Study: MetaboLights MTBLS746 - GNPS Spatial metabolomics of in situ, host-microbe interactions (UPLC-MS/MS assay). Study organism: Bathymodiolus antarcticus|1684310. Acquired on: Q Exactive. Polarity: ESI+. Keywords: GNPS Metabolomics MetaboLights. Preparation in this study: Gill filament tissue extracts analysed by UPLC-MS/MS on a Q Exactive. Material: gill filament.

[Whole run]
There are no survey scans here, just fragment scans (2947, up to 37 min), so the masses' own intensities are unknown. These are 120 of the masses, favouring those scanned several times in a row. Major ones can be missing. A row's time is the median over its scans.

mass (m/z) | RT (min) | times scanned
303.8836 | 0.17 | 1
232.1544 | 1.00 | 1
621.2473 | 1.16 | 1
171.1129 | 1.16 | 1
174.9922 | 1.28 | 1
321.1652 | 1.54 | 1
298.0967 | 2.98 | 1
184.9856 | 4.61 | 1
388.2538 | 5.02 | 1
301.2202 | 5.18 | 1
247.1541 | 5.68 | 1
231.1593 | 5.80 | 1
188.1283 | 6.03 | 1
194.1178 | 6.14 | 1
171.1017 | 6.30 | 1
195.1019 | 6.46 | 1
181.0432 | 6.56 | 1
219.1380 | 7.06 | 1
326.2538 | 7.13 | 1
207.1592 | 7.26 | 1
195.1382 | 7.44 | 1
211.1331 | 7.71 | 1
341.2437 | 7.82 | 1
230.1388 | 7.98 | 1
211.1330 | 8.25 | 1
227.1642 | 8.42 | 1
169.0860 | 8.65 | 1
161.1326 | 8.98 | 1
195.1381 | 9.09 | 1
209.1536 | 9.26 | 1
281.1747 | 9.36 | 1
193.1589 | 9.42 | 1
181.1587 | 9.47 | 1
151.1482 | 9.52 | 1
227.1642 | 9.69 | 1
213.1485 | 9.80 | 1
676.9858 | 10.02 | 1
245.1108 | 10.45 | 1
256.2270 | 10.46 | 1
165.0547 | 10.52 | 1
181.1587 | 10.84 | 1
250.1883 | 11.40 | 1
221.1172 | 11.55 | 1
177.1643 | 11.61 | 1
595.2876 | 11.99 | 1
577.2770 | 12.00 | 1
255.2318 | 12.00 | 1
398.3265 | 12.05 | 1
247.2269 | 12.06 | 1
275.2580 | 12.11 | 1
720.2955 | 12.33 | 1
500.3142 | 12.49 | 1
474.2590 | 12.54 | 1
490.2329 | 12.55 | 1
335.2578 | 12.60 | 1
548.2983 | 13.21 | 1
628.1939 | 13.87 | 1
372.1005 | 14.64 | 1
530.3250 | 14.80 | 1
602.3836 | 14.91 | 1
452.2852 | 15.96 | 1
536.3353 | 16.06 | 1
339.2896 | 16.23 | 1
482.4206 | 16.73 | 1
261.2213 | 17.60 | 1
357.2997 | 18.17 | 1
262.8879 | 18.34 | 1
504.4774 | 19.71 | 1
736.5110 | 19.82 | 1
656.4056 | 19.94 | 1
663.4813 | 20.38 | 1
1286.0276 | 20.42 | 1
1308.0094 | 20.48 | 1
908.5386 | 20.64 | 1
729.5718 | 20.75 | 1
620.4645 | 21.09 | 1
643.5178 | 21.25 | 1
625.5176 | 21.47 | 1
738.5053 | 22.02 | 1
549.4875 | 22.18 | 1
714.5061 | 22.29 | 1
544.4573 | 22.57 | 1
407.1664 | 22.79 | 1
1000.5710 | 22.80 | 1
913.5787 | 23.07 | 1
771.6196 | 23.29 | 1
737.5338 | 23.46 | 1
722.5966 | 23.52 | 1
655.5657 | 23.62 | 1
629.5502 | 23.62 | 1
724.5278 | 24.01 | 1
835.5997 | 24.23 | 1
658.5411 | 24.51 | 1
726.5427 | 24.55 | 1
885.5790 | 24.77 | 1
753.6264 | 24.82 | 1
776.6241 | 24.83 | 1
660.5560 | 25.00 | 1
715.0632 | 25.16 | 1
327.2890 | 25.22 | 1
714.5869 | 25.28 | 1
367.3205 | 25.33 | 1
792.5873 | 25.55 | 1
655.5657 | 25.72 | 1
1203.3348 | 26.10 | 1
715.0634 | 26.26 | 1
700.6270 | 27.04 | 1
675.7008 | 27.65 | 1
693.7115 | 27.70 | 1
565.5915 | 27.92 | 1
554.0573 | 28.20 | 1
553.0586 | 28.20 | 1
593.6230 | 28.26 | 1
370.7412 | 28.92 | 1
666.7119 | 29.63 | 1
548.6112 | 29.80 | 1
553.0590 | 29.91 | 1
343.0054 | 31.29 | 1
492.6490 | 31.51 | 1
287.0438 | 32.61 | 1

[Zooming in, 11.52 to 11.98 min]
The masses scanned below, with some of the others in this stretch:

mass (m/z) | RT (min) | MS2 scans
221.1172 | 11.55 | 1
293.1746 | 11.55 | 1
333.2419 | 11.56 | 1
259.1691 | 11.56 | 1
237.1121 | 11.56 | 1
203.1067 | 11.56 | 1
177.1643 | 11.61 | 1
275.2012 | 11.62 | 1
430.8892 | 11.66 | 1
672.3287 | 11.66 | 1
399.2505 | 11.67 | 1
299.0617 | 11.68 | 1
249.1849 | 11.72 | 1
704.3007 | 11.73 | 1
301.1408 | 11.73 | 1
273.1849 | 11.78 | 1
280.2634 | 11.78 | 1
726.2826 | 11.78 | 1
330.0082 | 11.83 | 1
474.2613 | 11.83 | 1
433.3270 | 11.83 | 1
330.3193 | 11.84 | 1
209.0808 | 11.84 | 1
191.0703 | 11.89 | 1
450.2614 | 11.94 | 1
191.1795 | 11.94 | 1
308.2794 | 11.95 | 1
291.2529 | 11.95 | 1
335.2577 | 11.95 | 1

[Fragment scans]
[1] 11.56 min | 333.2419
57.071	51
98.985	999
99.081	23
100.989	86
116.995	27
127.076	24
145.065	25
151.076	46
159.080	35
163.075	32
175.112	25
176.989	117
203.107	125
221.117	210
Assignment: Best ion formula, uncertain: C21H33O3+. A better scan would help confirm this. Some main peaks are unassigned, so the spectrum may be mixed.

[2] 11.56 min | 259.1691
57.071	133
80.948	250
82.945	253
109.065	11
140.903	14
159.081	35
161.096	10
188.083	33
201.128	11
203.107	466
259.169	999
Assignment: Composition C17H23O2+; not identified further. A better scan would help confirm this.
Annotated peaks:
- m/z 259.169 C17H23O2+ precursor
- m/z 203.107 C13H15O2+ (C4H8 lost)
- m/z 159.081 C11H11O+ (C6H12O lost)
- m/z 57.071 C4H9+

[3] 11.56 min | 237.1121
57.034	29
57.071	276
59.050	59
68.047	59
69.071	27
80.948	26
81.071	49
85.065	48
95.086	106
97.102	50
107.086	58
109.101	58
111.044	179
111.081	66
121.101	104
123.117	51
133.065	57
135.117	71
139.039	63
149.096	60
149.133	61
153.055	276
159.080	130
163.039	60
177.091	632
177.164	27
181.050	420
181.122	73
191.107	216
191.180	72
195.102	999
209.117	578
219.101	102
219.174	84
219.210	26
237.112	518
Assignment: Best ion formula, uncertain: C13H17O4+. The call may need more than this one scan.
Annotated peaks:
- m/z 237.112 C13H17O4+ precursor
- m/z 219.101 C13H15O3+ (H2O lost)
- m/z 209.117 C12H17O3+ (CO lost)
- m/z 195.102 C11H15O3+ (C2H2O lost)
- m/z 191.107 C12H15O2+ (CH2O2 lost)
- m/z 181.122 C11H17O2+ (C2O2 lost)
- m/z 181.050 C9H9O4+ (C4H8 lost)
- m/z 177.091 C11H13O2+ (C2H4O2 lost)
- m/z 163.039 C9H7O3+ (C4H10O lost)
- m/z 159.080 C11H11O+ (C2H6O3 lost)
- m/z 153.055 C8H9O3+ (C5H8O lost)
- m/z 149.133 C11H17+ (C2O4 lost)
- m/z 149.096 C10H13O+ (C3H4O3 lost)
- m/z 139.039 C7H7O3+ (C6H10O lost)
- m/z 135.117 C10H15+ (C3H2O4 lost)
- m/z 133.065 C9H9O+ (C4H8O3 lost)
- m/z 123.117 C9H15+ (C4H2O4 lost)
- m/z 121.101 C9H13+ (C4H4O4 lost)
- m/z 111.081 C7H11O+ (C6H6O3 lost)
- m/z 111.044 C6H7O2+ (C7H10O2 lost)
- m/z 109.101 C8H13+ (C5H4O4 lost)
- m/z 107.086 C8H11+ (C5H6O4 lost)
- m/z 97.102 C7H13+ (C6H4O4 lost)
- m/z 95.086 C7H11+ (C6H6O4 lost)
- m/z 85.065 C5H9O+ (C8H8O3 lost)
- m/z 81.071 C6H9+ (C7H8O4 lost)
- m/z 59.050 C3H7O+ (C10H10O3 lost)
- m/z 57.071 C4H9+ (C9H8O4 lost)

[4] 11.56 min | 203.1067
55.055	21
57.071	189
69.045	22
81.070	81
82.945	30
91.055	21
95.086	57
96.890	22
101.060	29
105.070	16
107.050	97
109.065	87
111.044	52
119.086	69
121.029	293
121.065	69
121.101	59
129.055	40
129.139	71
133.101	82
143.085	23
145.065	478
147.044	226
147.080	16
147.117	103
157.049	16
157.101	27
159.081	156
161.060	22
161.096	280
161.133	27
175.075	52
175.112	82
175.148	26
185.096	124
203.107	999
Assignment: Composition C13H15O2+; not identified further.
Annotated peaks:
- m/z 203.107 C13H15O2+ precursor
- m/z 185.096 C13H13O+ (H2O lost)
- m/z 175.112 C12H15O+ (CO lost)
- m/z 175.075 C11H11O2+ (C2H4 lost)
- m/z 161.096 C11H13O+ (C2H2O lost)
- m/z 161.060 C10H9O2+ (C3H6 lost)
- m/z 159.081 C11H11O+ (C2H4O lost)
- m/z 157.101 C12H13+ (CH2O2 lost)
- m/z 147.117 C11H15+ (C2O2 lost)
- m/z 147.044 C9H7O2+ (C4H8 lost)
- m/z 145.065 C10H9O+ (C3H6O lost)
- m/z 143.085 C11H11+ (C2H4O2 lost)
- m/z 133.101 C10H13+ (C3H2O2 lost)
- m/z 121.101 C9H13+ (C4H2O2 lost)
- m/z 121.065 C8H9O+ (C5H6O lost)
- m/z 121.029 C7H5O2+ (C6H10 lost)
- m/z 119.086 C9H11+ (C4H4O2 lost)
- m/z 111.044 C6H7O2+ (C7H8 lost)
- m/z 109.065 C7H9O+ (C6H6O lost)
- m/z 107.050 C7H7O+ (C6H8O lost)
- m/z 101.060 C5H9O2+ (C8H6 lost)
- m/z 95.086 C7H11+ (C6H4O2 lost)
- m/z 91.055 C7H7+ (C6H8O2 lost)
- m/z 81.070 C6H9+ (C7H6O2 lost)
- m/z 57.071 C4H9+ (C9H6O2 lost)
- m/z 55.055 C4H7+ (C9H8O2 lost)

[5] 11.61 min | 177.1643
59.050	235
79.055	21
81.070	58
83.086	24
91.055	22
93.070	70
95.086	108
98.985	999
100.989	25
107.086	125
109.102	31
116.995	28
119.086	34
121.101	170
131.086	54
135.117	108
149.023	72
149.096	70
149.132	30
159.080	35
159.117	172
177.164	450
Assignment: Composition C13H21+; not identified further. May be an in-source fragment.

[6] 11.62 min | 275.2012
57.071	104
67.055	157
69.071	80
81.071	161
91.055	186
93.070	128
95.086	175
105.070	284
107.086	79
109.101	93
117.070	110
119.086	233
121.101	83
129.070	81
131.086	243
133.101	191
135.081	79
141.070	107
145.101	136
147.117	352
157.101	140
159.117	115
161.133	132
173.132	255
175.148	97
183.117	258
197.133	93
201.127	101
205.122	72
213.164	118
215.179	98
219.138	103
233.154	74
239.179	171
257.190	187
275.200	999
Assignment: Composition C18H27O2+; not identified further. Class: Fatty Acyls.
Annotated peaks:
- m/z 275.200 C18H27O2+ precursor
- m/z 257.190 C18H25O+ (H2O lost)
- m/z 239.179 C18H23+ (2 H2O lost)
- m/z 233.154 C15H21O2+ (C3H6 lost)
- m/z 219.138 C14H19O2+ (C4H8 lost)
- m/z 213.164 C16H21+ (C2H6O2 lost)
- m/z 205.122 C13H17O2+ (C5H10 lost)
- m/z 201.127 C14H17O+ (C4H10O lost)
- m/z 197.133 C15H17+
- m/z 175.148 C13H19+ (C5H8O2 lost)
- m/z 173.132 C13H17+ (C5H10O2 lost)
- m/z 161.133 C12H17+ (C6H10O2 lost)
- m/z 159.117 C12H15+ (C6H12O2 lost)
- m/z 157.101 C12H13+ (C6H14O2 lost)
- m/z 147.117 C11H15+ (C7H12O2 lost)
- m/z 145.101 C11H13+ (C7H14O2 lost)
- m/z 141.070 C11H9+
- m/z 135.081 C9H11O+ (C9H16O lost)
- m/z 133.101 C10H13+ (C8H14O2 lost)
- m/z 131.086 C10H11+ (C8H16O2 lost)
- m/z 129.070 C10H9+ (C8H18O2 lost)
- m/z 121.101 C9H13+ (C9H14O2 lost)
- m/z 119.086 C9H11+ (C9H16O2 lost)
- m/z 117.070 C9H9+ (C9H18O2 lost)
- m/z 109.101 C8H13+ (C10H14O2 lost)
- m/z 107.086 C8H11+ (C10H16O2 lost)
- m/z 105.070 C8H9+ (C10H18O2 lost)
- m/z 95.086 C7H11+ (C11H16O2 lost)
- m/z 93.070 C7H9+ (C11H18O2 lost)
- m/z 91.055 C7H7+ (C11H20O2 lost)
- m/z 81.071 C6H9+ (C12H18O2 lost)
- m/z 69.071 C5H9+
- m/z 67.055 C5H7+
- m/z 57.071 C4H9+

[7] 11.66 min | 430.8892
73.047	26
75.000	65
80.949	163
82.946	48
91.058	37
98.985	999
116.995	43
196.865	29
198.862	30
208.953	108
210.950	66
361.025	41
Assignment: Likely inorganic or metal-containing ion.

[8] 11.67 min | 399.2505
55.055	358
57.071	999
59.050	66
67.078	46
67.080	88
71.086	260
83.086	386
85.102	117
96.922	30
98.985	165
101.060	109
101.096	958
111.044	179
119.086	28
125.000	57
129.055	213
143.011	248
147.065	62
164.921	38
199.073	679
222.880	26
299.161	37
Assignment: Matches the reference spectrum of Tri(butoxyethyl)phosphate. Formula C18H39O7P, ion [M+H]+, structure CCCCOCCOP(=O)(OCCOCCCC)OCCOCCCC. Class: Organic acids and derivatives > Organic phosphoric acids and derivatives.
Annotated peaks:
- m/z 199.073 C6H16O5P+
- m/z 143.011 C2H8O5P+
- m/z 125.000 C2H6O4P+
- m/z 101.096 C6H13O+
- m/z 98.985 H4O4P+
- m/z 83.086 C6H11+
- m/z 59.050 C3H7O+
- m/z 57.071 C4H9+
- m/z 55.055 C4H7+

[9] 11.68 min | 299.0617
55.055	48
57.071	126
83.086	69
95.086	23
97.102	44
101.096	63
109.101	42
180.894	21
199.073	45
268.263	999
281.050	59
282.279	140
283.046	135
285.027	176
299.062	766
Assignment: Fragments with one fitting formula: 83.086 C6H11+, 57.071 C4H9+. Formula: undetermined. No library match.

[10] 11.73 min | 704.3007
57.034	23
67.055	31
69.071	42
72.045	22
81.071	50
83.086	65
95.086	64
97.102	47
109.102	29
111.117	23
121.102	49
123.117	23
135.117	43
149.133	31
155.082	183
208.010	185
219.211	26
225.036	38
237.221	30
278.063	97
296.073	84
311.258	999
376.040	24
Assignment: Fragments with one fitting formula: 95.086 C7H11+, 83.086 C6H11+, 81.071 C6H9+. Formula: undetermined. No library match.

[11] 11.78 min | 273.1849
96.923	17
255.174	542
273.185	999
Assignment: [M+H]+ of C18H24O2; best candidate, uncertain: Galaxolidone, CC1COC(=O)c2cc3c(cc21)C(C)(C)C(C)C3(C)C.
Annotated peaks:
- m/z 273.185 C18H25O2+ precursor
- m/z 255.174 C18H23O+ (H2O lost)
Possible structures for C18H24O2 [M+H]+ (probability):
- Galaxolidone, CC1COC(=O)c2cc3c(cc21)C(C)(C)C(C)C3(C)C 58%
- other 42%

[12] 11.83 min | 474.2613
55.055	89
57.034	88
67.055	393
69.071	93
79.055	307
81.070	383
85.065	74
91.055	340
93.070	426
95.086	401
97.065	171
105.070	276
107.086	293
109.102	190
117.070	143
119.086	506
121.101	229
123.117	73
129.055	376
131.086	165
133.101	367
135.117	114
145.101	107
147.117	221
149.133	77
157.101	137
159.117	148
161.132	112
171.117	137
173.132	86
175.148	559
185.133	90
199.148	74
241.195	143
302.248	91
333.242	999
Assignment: LPE 18:4, C23H40NO7P, [M+H]+; lysophosphatidylethanolamine by its class-specific fragments.
Annotated peaks:
- m/z 333.242 C21H33O3+ (C2H8NO4P lost)
- m/z 302.248 C20H32NO+ (C3H9O6P lost)
- m/z 241.195 C18H25+
- m/z 199.148 C15H19+
- m/z 185.133 C14H17+
- m/z 175.148 C13H19+
- m/z 173.132 C13H17+
- m/z 171.117 C13H15+
- m/z 161.132 C12H17+
- m/z 159.117 C12H15+
- m/z 157.101 C12H13+
- m/z 149.133 C11H17+
- m/z 147.117 C11H15+
- m/z 145.101 C11H13+
- m/z 135.117 C10H15+
- m/z 133.101 C10H13+
- m/z 131.086 C10H11+
- m/z 129.055 C6H9O3+
- m/z 123.117 C9H15+
- m/z 121.101 C9H13+
- m/z 119.086 C9H11+
- m/z 117.070 C9H9+
- m/z 109.102 C8H13+
- m/z 107.086 C8H11+
- m/z 105.070 C8H9+
- m/z 97.065 C6H9O+
- m/z 95.086 C7H11+
- m/z 93.070 C7H9+
- m/z 91.055 C7H7+
- m/z 85.065 C5H9O+
- m/z 81.070 C6H9+
- m/z 79.055 C6H7+
- m/z 69.071 C5H9+
- m/z 67.055 C5H7+
- m/z 57.034 C3H5O+
- m/z 55.055 C4H7+

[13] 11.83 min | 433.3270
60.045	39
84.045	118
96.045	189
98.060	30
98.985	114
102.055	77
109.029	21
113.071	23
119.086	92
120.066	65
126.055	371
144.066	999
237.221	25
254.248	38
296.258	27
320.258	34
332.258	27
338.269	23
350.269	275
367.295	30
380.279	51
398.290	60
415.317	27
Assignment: Best ion formula, uncertain: C22H45N2O6+.
Annotated peaks:
- m/z 398.290 C22H40NO5+ (H2O + NH3 lost)
- m/z 144.066 C6H10NO3+
- m/z 126.055 C6H8NO2+
- m/z 120.066 C4H10NO3+
- m/z 119.086 C9H11+
- m/z 102.055 C4H8NO2+
- m/z 96.045 C5H6NO+
- m/z 84.045 C4H6NO+

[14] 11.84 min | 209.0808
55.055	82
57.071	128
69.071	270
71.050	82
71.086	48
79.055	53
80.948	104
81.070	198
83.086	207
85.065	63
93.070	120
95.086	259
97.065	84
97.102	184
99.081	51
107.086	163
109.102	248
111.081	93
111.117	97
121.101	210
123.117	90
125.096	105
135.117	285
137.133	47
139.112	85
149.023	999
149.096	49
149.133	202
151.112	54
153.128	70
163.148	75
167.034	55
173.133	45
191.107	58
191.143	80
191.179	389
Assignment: Likely formula C11H12O4 ([M+H]+, ion C11H13O4+).
Annotated peaks:
- m/z 167.034 C8H7O4+ (C3H6 lost)
- m/z 149.023 C8H5O3+ (C3H8O lost)
- m/z 125.096 C8H13O+ (C3O3 lost)
- m/z 121.101 C9H13+ (C2O4 lost)
- m/z 111.081 C7H11O+ (C4H2O3 lost)
- m/z 109.102 C8H13+ (C3O4 lost)
- m/z 107.086 C8H11+ (C3H2O4 lost)
- m/z 97.065 C6H9O+ (C5H4O3 lost)
- m/z 95.086 C7H11+ (C4H2O4 lost)
- m/z 93.070 C7H9+ (C4H4O4 lost)
- m/z 85.065 C5H9O+ (C6H4O3 lost)
- m/z 81.070 C6H9+ (C5H4O4 lost)
- m/z 79.055 C6H7+ (C5H6O4 lost)
- m/z 71.050 C4H7O+ (C7H6O3 lost)
- m/z 69.071 C5H9+ (C6H4O4 lost)
- m/z 57.071 C4H9+ (C7H4O4 lost)
- m/z 55.055 C4H7+ (C7H6O4 lost)

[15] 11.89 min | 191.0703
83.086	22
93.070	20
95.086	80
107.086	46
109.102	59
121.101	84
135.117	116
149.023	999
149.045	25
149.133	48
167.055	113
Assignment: Best ion formula, uncertain: C11H11O3+.
Annotated peaks:
- m/z 149.023 C8H5O3+ (C3H6 lost)
- m/z 107.086 C8H11+ (C3O3 lost)
Possible structures for C11H12O4 [M+H-H2O]+ (probability):
- 2-propoxycarbonylbenzoic acid, CCCOC(=O)c1ccccc1C(=O)O 49%
- other 51%

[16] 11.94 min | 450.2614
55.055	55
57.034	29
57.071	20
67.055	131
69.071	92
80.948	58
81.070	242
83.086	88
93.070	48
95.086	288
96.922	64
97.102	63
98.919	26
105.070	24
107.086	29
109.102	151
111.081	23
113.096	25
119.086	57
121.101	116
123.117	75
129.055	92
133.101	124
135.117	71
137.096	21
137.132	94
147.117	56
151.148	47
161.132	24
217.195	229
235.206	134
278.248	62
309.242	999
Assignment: LPE 16:2, C21H40NO7P, [M+H]+; lysophosphatidylethanolamine by its class-specific fragments.
Annotated peaks:
- m/z 309.242 C19H33O3+ (C2H8NO4P lost)
- m/z 278.248 C18H32NO+ (C3H9O6P lost)
- m/z 235.206 C16H27O+
- m/z 217.195 C16H25+
- m/z 151.148 C11H19+
- m/z 147.117 C11H15+
- m/z 137.132 C10H17+
- m/z 135.117 C10H15+
- m/z 133.101 C10H13+
- m/z 129.055 C6H9O3+
- m/z 123.117 C9H15+
- m/z 121.101 C9H13+
- m/z 119.086 C9H11+
- m/z 109.102 C8H13+
- m/z 97.102 C7H13+
- m/z 95.086 C7H11+
- m/z 93.070 C7H9+
- m/z 83.086 C6H11+
- m/z 81.070 C6H9+
- m/z 69.071 C5H9+
- m/z 67.055 C5H7+
- m/z 55.055 C4H7+

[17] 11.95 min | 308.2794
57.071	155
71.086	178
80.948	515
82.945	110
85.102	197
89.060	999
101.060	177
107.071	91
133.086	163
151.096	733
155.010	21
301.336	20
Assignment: Likely formula C16H34O4 ([M+NH4]+, ion C16H38NO4+). Class: Organooxygen compounds.
Annotated peaks:
- m/z 151.096 C6H15O4+ (C10H23N lost)
- m/z 107.071 C4H11O3+
- m/z 101.060 C5H9O2+
- m/z 85.102 C6H13+
- m/z 71.086 C5H11+
- m/z 57.071 C4H9+
Possible structures for C16H34O4 [M+NH4]+ (probability):
- 2-[2-(2-decoxyethoxy)ethoxy]ethanol, CCCCCCCCCCOCCOCCOCCO 49%
- 2-[2-[2-(8-methylnonoxy)ethoxy]ethoxy]ethanol, CC(C)CCCCCCCOCCOCCOCCO 14%
- 2-[2-[2-(3-methylnonoxy)ethoxy]ethoxy]ethanol, CCCCCCC(C)CCOCCOCCOCCO 6%
- 2-[2-[2-(7-methylnonoxy)ethoxy]ethoxy]ethanol, CCC(C)CCCCCCOCCOCCOCCO 4%
- other 27%

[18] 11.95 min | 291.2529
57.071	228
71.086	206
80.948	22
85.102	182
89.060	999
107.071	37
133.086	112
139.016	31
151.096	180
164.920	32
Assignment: Appears at about the same time as scan 17, and the two masses fit one molecule, C16H34O4, as [M+NH4]+ there and [M+H]+ here. Tentatively 2-[2-(2-decoxyethoxy)ethoxy]ethanol, CCCCCCCCCCOCCOCCOCCO or a related isomer (C16H34O4, [M+H]+). Class: Organooxygen compounds.
Annotated peaks:
- m/z 151.096 C6H15O4+ (C10H20 lost)
- m/z 85.102 C6H13+
- m/z 71.086 C5H11+
- m/z 57.071 C4H9+

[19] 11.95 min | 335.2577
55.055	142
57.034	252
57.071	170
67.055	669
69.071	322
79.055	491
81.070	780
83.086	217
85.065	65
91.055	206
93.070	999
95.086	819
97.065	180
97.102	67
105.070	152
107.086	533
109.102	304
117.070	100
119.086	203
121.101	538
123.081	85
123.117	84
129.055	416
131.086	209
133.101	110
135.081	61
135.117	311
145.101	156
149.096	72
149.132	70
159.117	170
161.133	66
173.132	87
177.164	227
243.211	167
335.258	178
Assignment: Composition C21H35O3+; not identified further.
Annotated peaks:
- m/z 335.258 C21H35O3+ precursor
- m/z 243.211 C18H27+ (C3H8O3 lost)
- m/z 177.164 C13H21+ (C8H14O3 lost)
- m/z 173.132 C13H17+ (C8H18O3 lost)
- m/z 161.133 C12H17+ (C9H18O3 lost)
- m/z 159.117 C12H15+ (C9H20O3 lost)
- m/z 149.132 C11H17+ (C10H18O3 lost)
- m/z 149.096 C10H13O+ (C11H22O2 lost)
- m/z 145.101 C11H13+ (C10H22O3 lost)
- m/z 135.117 C10H15+
- m/z 135.081 C9H11O+
- m/z 133.101 C10H13+
- m/z 131.086 C10H11+
- m/z 129.055 C6H9O3+
- m/z 123.117 C9H15+
- m/z 123.081 C8H11O+
- m/z 121.101 C9H13+
- m/z 119.086 C9H11+
- m/z 117.070 C9H9+
- m/z 109.102 C8H13+
- m/z 107.086 C8H11+
- m/z 105.070 C8H9+
- m/z 97.102 C7H13+
- m/z 97.065 C6H9O+
- m/z 95.086 C7H11+
- m/z 93.070 C7H9+
- m/z 91.055 C7H7+
- m/z 85.065 C5H9O+
- m/z 83.086 C6H11+
- m/z 81.070 C6H9+
- m/z 79.055 C6H7+
- m/z 69.071 C5H9+
- m/z 67.055 C5H7+
- m/z 57.071 C4H9+
- m/z 57.034 C3H5O+
- m/z 55.055 C4H7+

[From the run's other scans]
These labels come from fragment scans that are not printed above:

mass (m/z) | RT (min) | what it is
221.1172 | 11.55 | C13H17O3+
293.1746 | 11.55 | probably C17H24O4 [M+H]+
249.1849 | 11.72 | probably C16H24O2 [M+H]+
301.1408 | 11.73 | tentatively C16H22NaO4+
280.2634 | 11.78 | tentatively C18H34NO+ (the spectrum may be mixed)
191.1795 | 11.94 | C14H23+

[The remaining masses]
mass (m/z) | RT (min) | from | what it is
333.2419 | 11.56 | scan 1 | tentatively C21H33O3+ (the spectrum may be mixed)
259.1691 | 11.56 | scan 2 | probably C17H23O2+
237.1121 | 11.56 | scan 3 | tentatively C13H17O4+
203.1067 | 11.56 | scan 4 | C13H15O2+
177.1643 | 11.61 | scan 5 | probably C13H21+
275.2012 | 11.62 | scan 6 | C18H27O2+
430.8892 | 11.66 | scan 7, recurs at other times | probably an inorganic or metal-containing ion (perhaps background, or a peak's tail)
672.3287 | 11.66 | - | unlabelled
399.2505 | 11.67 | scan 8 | putatively Tri(butoxyethyl)phosphate, C18H39O7P [M+H]+, usually a lab contaminant
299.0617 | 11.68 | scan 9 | unlabelled
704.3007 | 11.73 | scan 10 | unlabelled
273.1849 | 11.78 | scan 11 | tentatively Galaxolidone, C18H24O2 [M+H]+, usually a lab contaminant
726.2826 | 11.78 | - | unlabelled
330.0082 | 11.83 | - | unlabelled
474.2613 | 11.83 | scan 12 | LPE 18:4, C23H40NO7P [M+H]+
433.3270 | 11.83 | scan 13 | tentatively C22H45N2O6+
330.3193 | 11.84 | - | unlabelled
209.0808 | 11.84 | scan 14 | probably C11H12O4 [M+H]+
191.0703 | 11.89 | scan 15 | tentatively C11H11O3+
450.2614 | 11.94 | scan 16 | LPE 16:2, C21H40NO7P [M+H]+
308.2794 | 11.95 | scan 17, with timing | probably [M+NH4]+ of the molecule that gives 291.2529 (tentatively 2-[2-(2-decoxyethoxy)ethoxy]ethanol or an isomer), usually a lab contaminant
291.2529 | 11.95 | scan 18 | tentatively 2-[2-(2-decoxyethoxy)ethoxy]ethanol or an isomer, C16H34O4 [M+H]+, usually a lab contaminant
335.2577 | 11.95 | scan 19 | C21H35O3+

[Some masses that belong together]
- At 11.95 min, 2 masses probably come from one molecule, tentatively 2-[2-(2-decoxyethoxy)ethoxy]ethanol or an isomer (C16H34O4), usually a lab contaminant: 291.2529 [M+H]+ and 308.2794 [M+NH4]+.